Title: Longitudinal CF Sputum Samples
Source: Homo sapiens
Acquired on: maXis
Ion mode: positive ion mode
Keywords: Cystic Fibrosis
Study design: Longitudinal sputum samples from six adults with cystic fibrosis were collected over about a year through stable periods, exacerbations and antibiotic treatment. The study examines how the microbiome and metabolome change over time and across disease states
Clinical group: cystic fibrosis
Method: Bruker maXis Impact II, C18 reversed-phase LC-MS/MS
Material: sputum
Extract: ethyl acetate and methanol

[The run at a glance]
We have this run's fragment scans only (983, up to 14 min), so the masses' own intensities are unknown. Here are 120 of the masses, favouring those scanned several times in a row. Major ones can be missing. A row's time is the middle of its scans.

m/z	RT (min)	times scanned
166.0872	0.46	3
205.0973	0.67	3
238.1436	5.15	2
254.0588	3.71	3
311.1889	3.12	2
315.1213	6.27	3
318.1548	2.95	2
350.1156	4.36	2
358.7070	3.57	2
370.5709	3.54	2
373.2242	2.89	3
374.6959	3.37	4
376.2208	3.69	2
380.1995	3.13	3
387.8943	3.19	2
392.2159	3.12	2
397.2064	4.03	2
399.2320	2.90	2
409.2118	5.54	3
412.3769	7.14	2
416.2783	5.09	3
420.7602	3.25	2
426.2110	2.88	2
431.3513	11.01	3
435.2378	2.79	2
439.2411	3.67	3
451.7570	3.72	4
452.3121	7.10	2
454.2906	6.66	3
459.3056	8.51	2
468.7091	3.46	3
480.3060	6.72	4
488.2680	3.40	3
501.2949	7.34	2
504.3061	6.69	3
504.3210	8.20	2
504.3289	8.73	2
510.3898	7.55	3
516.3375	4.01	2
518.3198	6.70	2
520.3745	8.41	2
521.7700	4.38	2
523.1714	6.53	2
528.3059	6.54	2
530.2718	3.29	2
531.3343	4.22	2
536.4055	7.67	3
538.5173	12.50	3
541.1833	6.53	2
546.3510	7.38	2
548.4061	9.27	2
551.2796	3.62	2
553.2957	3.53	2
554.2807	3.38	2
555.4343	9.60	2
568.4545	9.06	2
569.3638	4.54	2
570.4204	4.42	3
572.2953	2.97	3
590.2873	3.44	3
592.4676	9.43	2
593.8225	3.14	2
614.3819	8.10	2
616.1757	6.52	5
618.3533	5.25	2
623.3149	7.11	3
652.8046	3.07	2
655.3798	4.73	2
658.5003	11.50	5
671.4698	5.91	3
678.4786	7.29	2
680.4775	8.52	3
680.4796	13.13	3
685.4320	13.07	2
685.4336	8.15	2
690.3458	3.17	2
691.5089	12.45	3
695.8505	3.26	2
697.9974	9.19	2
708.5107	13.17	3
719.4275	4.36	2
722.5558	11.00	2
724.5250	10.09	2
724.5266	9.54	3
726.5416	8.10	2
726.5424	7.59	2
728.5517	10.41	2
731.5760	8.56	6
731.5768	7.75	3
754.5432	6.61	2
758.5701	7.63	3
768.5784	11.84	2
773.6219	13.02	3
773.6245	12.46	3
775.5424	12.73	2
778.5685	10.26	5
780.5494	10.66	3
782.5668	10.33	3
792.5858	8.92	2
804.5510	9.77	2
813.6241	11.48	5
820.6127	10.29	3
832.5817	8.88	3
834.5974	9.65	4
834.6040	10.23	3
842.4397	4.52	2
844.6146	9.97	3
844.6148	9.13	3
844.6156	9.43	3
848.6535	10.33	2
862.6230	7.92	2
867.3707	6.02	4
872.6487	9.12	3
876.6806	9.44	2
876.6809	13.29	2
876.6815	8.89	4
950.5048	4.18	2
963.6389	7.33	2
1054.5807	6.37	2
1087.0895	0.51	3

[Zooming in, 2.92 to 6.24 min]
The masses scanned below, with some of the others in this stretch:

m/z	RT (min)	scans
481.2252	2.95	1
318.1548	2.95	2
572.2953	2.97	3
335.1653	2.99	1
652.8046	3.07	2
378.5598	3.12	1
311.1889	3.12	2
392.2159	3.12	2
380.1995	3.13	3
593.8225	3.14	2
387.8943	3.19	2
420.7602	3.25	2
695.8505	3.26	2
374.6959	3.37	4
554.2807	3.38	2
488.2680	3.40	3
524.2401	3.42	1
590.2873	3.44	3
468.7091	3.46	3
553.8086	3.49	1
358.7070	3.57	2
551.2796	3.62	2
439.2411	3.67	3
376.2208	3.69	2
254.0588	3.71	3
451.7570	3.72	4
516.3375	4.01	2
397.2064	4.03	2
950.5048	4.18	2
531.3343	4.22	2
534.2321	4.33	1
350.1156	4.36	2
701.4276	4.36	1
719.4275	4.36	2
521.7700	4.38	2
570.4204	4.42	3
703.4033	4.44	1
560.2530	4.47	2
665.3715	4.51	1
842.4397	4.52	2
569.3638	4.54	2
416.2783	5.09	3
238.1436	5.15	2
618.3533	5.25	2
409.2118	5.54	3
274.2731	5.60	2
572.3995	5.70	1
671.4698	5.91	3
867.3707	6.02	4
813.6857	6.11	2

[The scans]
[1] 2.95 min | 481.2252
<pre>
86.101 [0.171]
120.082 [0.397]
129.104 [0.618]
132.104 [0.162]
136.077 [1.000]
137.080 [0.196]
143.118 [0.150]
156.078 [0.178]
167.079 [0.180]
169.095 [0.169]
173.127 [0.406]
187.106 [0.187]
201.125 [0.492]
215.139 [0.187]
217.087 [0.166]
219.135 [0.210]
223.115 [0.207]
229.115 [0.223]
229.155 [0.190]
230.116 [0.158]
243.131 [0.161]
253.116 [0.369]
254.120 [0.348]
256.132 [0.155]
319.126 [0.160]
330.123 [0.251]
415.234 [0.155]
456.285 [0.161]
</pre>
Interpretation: No confident formula. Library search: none.

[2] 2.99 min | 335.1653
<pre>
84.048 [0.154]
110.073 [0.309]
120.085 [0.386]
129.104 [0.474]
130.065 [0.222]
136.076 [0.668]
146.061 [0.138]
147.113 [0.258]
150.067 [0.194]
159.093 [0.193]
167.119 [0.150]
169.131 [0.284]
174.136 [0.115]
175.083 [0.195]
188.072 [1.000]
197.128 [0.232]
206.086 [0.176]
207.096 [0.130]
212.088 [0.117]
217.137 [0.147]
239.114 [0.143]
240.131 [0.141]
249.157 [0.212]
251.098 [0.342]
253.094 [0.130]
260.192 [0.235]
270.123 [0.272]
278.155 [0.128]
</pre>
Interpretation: Low-mass fragments fit 136.076 C8H10NO+, 130.065 C9H8N+. No confident formula. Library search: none.

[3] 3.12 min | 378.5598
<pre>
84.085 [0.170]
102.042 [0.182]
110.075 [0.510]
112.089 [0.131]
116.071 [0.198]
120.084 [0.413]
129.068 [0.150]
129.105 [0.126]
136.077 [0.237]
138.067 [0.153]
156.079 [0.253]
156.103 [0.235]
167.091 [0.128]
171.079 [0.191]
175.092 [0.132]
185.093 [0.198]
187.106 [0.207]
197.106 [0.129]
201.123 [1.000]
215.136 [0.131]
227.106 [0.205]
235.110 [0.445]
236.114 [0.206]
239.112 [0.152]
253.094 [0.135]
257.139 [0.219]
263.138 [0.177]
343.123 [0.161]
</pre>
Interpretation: Low-mass fragments fit 116.071 C5H10NO2+. No confident formula. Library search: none.

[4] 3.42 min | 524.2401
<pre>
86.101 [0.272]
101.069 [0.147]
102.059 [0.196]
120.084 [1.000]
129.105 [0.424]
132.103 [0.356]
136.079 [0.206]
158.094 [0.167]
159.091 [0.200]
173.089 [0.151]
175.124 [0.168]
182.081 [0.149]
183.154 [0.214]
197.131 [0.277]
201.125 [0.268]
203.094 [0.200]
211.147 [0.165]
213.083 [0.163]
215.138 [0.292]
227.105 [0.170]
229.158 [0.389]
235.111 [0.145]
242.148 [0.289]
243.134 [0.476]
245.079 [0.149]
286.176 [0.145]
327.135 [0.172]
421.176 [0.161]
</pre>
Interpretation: Low-mass fragments fit 159.091 C10H11N2+. No confident formula. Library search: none.

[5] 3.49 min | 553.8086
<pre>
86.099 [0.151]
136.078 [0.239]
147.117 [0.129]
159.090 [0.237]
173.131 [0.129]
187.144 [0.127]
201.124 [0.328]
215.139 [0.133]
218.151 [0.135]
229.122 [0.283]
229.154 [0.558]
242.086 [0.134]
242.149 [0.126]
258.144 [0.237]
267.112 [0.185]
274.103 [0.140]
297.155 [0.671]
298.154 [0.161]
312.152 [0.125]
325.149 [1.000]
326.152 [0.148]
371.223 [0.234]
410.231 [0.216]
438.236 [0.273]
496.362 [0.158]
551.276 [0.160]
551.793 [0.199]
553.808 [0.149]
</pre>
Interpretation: Low-mass fragments fit 159.090 C10H11N2+, 147.117 C11H15+. No confident formula. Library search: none.

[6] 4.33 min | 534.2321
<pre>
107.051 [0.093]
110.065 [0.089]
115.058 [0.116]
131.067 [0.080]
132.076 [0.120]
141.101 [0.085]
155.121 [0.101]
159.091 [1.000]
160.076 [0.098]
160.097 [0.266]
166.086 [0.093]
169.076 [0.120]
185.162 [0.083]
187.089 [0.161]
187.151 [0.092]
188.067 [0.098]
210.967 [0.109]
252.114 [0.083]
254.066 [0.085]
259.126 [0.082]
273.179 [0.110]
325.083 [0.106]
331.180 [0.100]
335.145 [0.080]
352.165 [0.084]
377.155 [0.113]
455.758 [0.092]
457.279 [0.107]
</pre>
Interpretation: Tentative composition C28H32N5O6+. This scan alone may not settle the call.

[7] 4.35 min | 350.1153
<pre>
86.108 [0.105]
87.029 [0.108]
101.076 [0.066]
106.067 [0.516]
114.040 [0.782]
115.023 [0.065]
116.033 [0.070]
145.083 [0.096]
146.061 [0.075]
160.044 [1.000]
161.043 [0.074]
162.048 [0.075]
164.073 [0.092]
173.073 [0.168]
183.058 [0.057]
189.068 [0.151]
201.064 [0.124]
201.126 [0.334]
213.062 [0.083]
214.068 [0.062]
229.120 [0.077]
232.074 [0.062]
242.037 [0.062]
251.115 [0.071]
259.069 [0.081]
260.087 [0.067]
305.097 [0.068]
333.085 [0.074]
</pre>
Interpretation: Composition C16H20N3O4S+; not identified further. This scan alone may not settle the call. Much of the strong signal is not assigned to this ion.

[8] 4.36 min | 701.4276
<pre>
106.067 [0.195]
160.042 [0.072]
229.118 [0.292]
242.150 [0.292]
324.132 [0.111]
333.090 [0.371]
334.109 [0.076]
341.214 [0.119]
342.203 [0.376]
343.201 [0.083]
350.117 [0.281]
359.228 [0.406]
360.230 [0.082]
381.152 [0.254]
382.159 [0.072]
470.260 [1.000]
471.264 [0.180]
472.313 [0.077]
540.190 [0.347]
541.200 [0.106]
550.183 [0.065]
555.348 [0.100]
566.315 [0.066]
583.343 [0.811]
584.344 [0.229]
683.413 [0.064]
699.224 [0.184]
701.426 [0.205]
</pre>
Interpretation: Tentative composition C32H58N7O10+. The selected precursor is its M+1 isotope peak.

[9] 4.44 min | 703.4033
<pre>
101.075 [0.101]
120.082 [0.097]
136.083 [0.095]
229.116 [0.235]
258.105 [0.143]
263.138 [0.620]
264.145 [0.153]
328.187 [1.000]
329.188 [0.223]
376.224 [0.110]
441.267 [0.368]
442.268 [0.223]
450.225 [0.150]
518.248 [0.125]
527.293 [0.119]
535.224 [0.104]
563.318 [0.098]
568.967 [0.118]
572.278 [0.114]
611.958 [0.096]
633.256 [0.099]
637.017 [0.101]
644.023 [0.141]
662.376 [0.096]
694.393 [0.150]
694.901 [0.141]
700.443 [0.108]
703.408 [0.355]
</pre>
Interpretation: Tentative composition C32H59N6O9S+.
Ranked candidates for C32H58N6O9S [M+H]+: CSCCC(NC(=O)C(CC(C)C)NC(=O)C(CC(C)C)NC(=O)C(NC(=O)C(CCC(=O)O)NC(=O)C(N)C(C)C)C(C)C)C(=O)O (in silico), p=11%; other, p=89%

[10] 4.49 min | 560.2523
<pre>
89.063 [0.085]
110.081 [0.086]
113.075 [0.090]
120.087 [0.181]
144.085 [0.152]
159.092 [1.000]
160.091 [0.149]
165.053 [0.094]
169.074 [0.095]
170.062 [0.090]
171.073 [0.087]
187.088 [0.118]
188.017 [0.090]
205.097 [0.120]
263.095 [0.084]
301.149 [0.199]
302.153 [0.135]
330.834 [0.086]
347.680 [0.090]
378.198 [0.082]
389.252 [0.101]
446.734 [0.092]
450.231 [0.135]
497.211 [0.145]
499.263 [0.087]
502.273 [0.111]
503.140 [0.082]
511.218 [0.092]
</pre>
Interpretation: Tentative composition C27H38N5O6S+.

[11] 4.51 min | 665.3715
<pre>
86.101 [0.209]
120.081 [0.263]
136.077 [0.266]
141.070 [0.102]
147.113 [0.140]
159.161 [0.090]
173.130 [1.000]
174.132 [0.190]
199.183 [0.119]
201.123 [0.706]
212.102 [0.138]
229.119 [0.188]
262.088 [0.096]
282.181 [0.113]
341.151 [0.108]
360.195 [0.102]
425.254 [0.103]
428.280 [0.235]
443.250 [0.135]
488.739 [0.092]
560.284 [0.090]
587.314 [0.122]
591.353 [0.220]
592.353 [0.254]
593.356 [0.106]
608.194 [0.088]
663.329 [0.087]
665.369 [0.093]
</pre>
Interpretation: Low-mass fragments fit 141.070 C11H9+, 120.081 C8H10N+. No confident formula. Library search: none.

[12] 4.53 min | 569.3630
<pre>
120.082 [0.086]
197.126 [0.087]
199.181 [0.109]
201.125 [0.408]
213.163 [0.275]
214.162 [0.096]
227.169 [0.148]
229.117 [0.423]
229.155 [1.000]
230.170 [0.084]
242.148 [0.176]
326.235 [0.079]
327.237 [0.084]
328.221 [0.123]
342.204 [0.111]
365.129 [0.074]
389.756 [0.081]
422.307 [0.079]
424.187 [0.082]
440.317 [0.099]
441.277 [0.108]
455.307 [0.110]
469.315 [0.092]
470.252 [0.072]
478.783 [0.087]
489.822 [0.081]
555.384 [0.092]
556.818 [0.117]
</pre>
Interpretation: C27H49N6O7+; most likely C27H48N6O7 as [M+H]+. No structure assigned. This scan alone may not settle the call.

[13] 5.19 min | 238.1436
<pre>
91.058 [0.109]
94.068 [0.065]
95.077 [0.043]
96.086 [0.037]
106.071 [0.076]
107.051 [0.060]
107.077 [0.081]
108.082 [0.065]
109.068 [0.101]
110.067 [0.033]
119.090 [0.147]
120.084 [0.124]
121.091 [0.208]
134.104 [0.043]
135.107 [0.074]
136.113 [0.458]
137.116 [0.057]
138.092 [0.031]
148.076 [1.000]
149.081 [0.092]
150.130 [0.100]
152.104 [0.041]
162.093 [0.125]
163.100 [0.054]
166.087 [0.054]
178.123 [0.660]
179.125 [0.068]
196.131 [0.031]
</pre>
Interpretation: Neutral losses: C2H4O2 to 178.123. Low-mass fragments fit 166.087 C9H12NO2+. No confident formula. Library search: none.

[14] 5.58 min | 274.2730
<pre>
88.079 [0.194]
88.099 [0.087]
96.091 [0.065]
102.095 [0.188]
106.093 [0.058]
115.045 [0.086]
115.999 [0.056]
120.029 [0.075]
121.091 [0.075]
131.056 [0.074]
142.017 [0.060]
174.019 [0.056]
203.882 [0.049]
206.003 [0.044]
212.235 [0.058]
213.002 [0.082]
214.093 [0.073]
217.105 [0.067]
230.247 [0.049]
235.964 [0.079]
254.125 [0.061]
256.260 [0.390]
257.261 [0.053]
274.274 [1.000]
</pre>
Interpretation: Composition C16H36NO2+; not identified further.

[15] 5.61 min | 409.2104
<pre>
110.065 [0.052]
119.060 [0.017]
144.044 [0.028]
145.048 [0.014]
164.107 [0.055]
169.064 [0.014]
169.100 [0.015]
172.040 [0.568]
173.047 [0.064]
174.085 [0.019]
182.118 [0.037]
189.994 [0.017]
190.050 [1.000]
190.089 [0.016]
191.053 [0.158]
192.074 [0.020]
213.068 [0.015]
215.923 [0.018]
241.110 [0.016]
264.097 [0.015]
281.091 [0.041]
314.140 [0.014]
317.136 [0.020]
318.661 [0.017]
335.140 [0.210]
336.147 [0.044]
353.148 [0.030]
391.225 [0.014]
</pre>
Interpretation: Tentative composition C24H29N2O4+. This scan alone may not settle the call.

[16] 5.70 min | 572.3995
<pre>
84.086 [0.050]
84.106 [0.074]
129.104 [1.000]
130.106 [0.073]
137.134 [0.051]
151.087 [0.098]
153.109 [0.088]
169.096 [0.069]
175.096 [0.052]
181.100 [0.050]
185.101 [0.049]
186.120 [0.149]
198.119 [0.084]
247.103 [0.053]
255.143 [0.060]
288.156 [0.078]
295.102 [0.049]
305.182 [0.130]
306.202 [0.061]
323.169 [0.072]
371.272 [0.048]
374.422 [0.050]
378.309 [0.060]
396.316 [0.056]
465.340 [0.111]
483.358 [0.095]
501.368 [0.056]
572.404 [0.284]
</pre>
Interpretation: Composition C28H54N5O7+; not identified further. This scan alone may not settle the call. Much of the strong signal is not assigned to this ion.

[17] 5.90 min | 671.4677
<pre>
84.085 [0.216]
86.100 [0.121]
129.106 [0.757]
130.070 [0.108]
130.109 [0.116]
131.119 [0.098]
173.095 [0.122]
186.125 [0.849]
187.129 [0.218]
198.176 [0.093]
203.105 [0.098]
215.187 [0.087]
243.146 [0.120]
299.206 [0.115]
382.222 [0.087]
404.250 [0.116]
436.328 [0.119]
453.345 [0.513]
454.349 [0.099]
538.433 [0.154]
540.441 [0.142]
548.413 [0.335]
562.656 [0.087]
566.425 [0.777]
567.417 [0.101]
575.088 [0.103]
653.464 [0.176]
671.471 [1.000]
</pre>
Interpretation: C33H63N6O8+; most likely C33H62N6O8 as [M+H]+. No structure assigned.

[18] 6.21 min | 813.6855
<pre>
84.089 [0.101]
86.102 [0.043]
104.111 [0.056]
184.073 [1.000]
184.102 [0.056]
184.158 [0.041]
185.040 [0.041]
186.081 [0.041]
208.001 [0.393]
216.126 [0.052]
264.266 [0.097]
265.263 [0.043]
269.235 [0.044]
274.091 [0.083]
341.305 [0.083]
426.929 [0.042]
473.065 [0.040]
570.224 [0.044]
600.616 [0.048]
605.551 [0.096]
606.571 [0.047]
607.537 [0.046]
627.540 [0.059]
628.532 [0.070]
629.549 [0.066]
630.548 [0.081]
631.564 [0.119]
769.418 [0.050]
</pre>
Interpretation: C47H94N2O6P+; most likely C47H93N2O6P as [M+H]+. No structure assigned. This scan alone may not settle the call.

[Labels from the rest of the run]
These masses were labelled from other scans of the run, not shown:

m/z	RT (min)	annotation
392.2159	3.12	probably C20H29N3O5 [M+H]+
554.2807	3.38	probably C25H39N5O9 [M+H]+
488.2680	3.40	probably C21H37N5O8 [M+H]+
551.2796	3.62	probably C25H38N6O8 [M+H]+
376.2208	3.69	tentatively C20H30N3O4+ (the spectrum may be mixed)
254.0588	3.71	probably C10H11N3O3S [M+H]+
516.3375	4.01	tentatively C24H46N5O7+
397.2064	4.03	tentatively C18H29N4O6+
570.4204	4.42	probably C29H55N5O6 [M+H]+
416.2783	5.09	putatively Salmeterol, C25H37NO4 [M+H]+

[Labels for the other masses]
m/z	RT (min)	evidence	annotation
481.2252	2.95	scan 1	unassigned
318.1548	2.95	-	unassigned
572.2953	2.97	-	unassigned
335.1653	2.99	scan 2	unassigned
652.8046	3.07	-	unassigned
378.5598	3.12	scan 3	unassigned
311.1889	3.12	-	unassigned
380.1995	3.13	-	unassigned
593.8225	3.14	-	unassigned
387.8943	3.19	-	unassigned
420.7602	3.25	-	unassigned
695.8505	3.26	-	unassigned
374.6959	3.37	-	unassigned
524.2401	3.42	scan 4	unassigned
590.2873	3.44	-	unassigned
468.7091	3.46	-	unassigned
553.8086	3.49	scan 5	unassigned
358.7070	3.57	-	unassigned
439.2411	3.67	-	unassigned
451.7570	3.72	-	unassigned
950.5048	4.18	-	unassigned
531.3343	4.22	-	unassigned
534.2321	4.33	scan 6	tentatively C28H32N5O6+
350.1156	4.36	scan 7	probably C16H20N3O4S+ (the spectrum may be mixed)
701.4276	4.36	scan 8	perhaps an isotope peak of C32H58N7O10+
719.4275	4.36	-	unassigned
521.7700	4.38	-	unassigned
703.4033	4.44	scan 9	tentatively C32H59N6O9S+
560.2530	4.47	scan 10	tentatively C27H38N5O6S+
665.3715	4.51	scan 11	unassigned
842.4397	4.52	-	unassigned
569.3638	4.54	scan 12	probably C27H48N6O7 [M+H]+
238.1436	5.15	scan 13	unassigned
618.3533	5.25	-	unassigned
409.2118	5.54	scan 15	tentatively C24H29N2O4+
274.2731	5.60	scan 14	probably C16H36NO2+
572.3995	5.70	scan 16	probably C28H54N5O7+ (the spectrum may be mixed)
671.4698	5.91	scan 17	probably C33H62N6O8 [M+H]+
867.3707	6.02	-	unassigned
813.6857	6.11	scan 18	probably C47H93N2O6P [M+H]+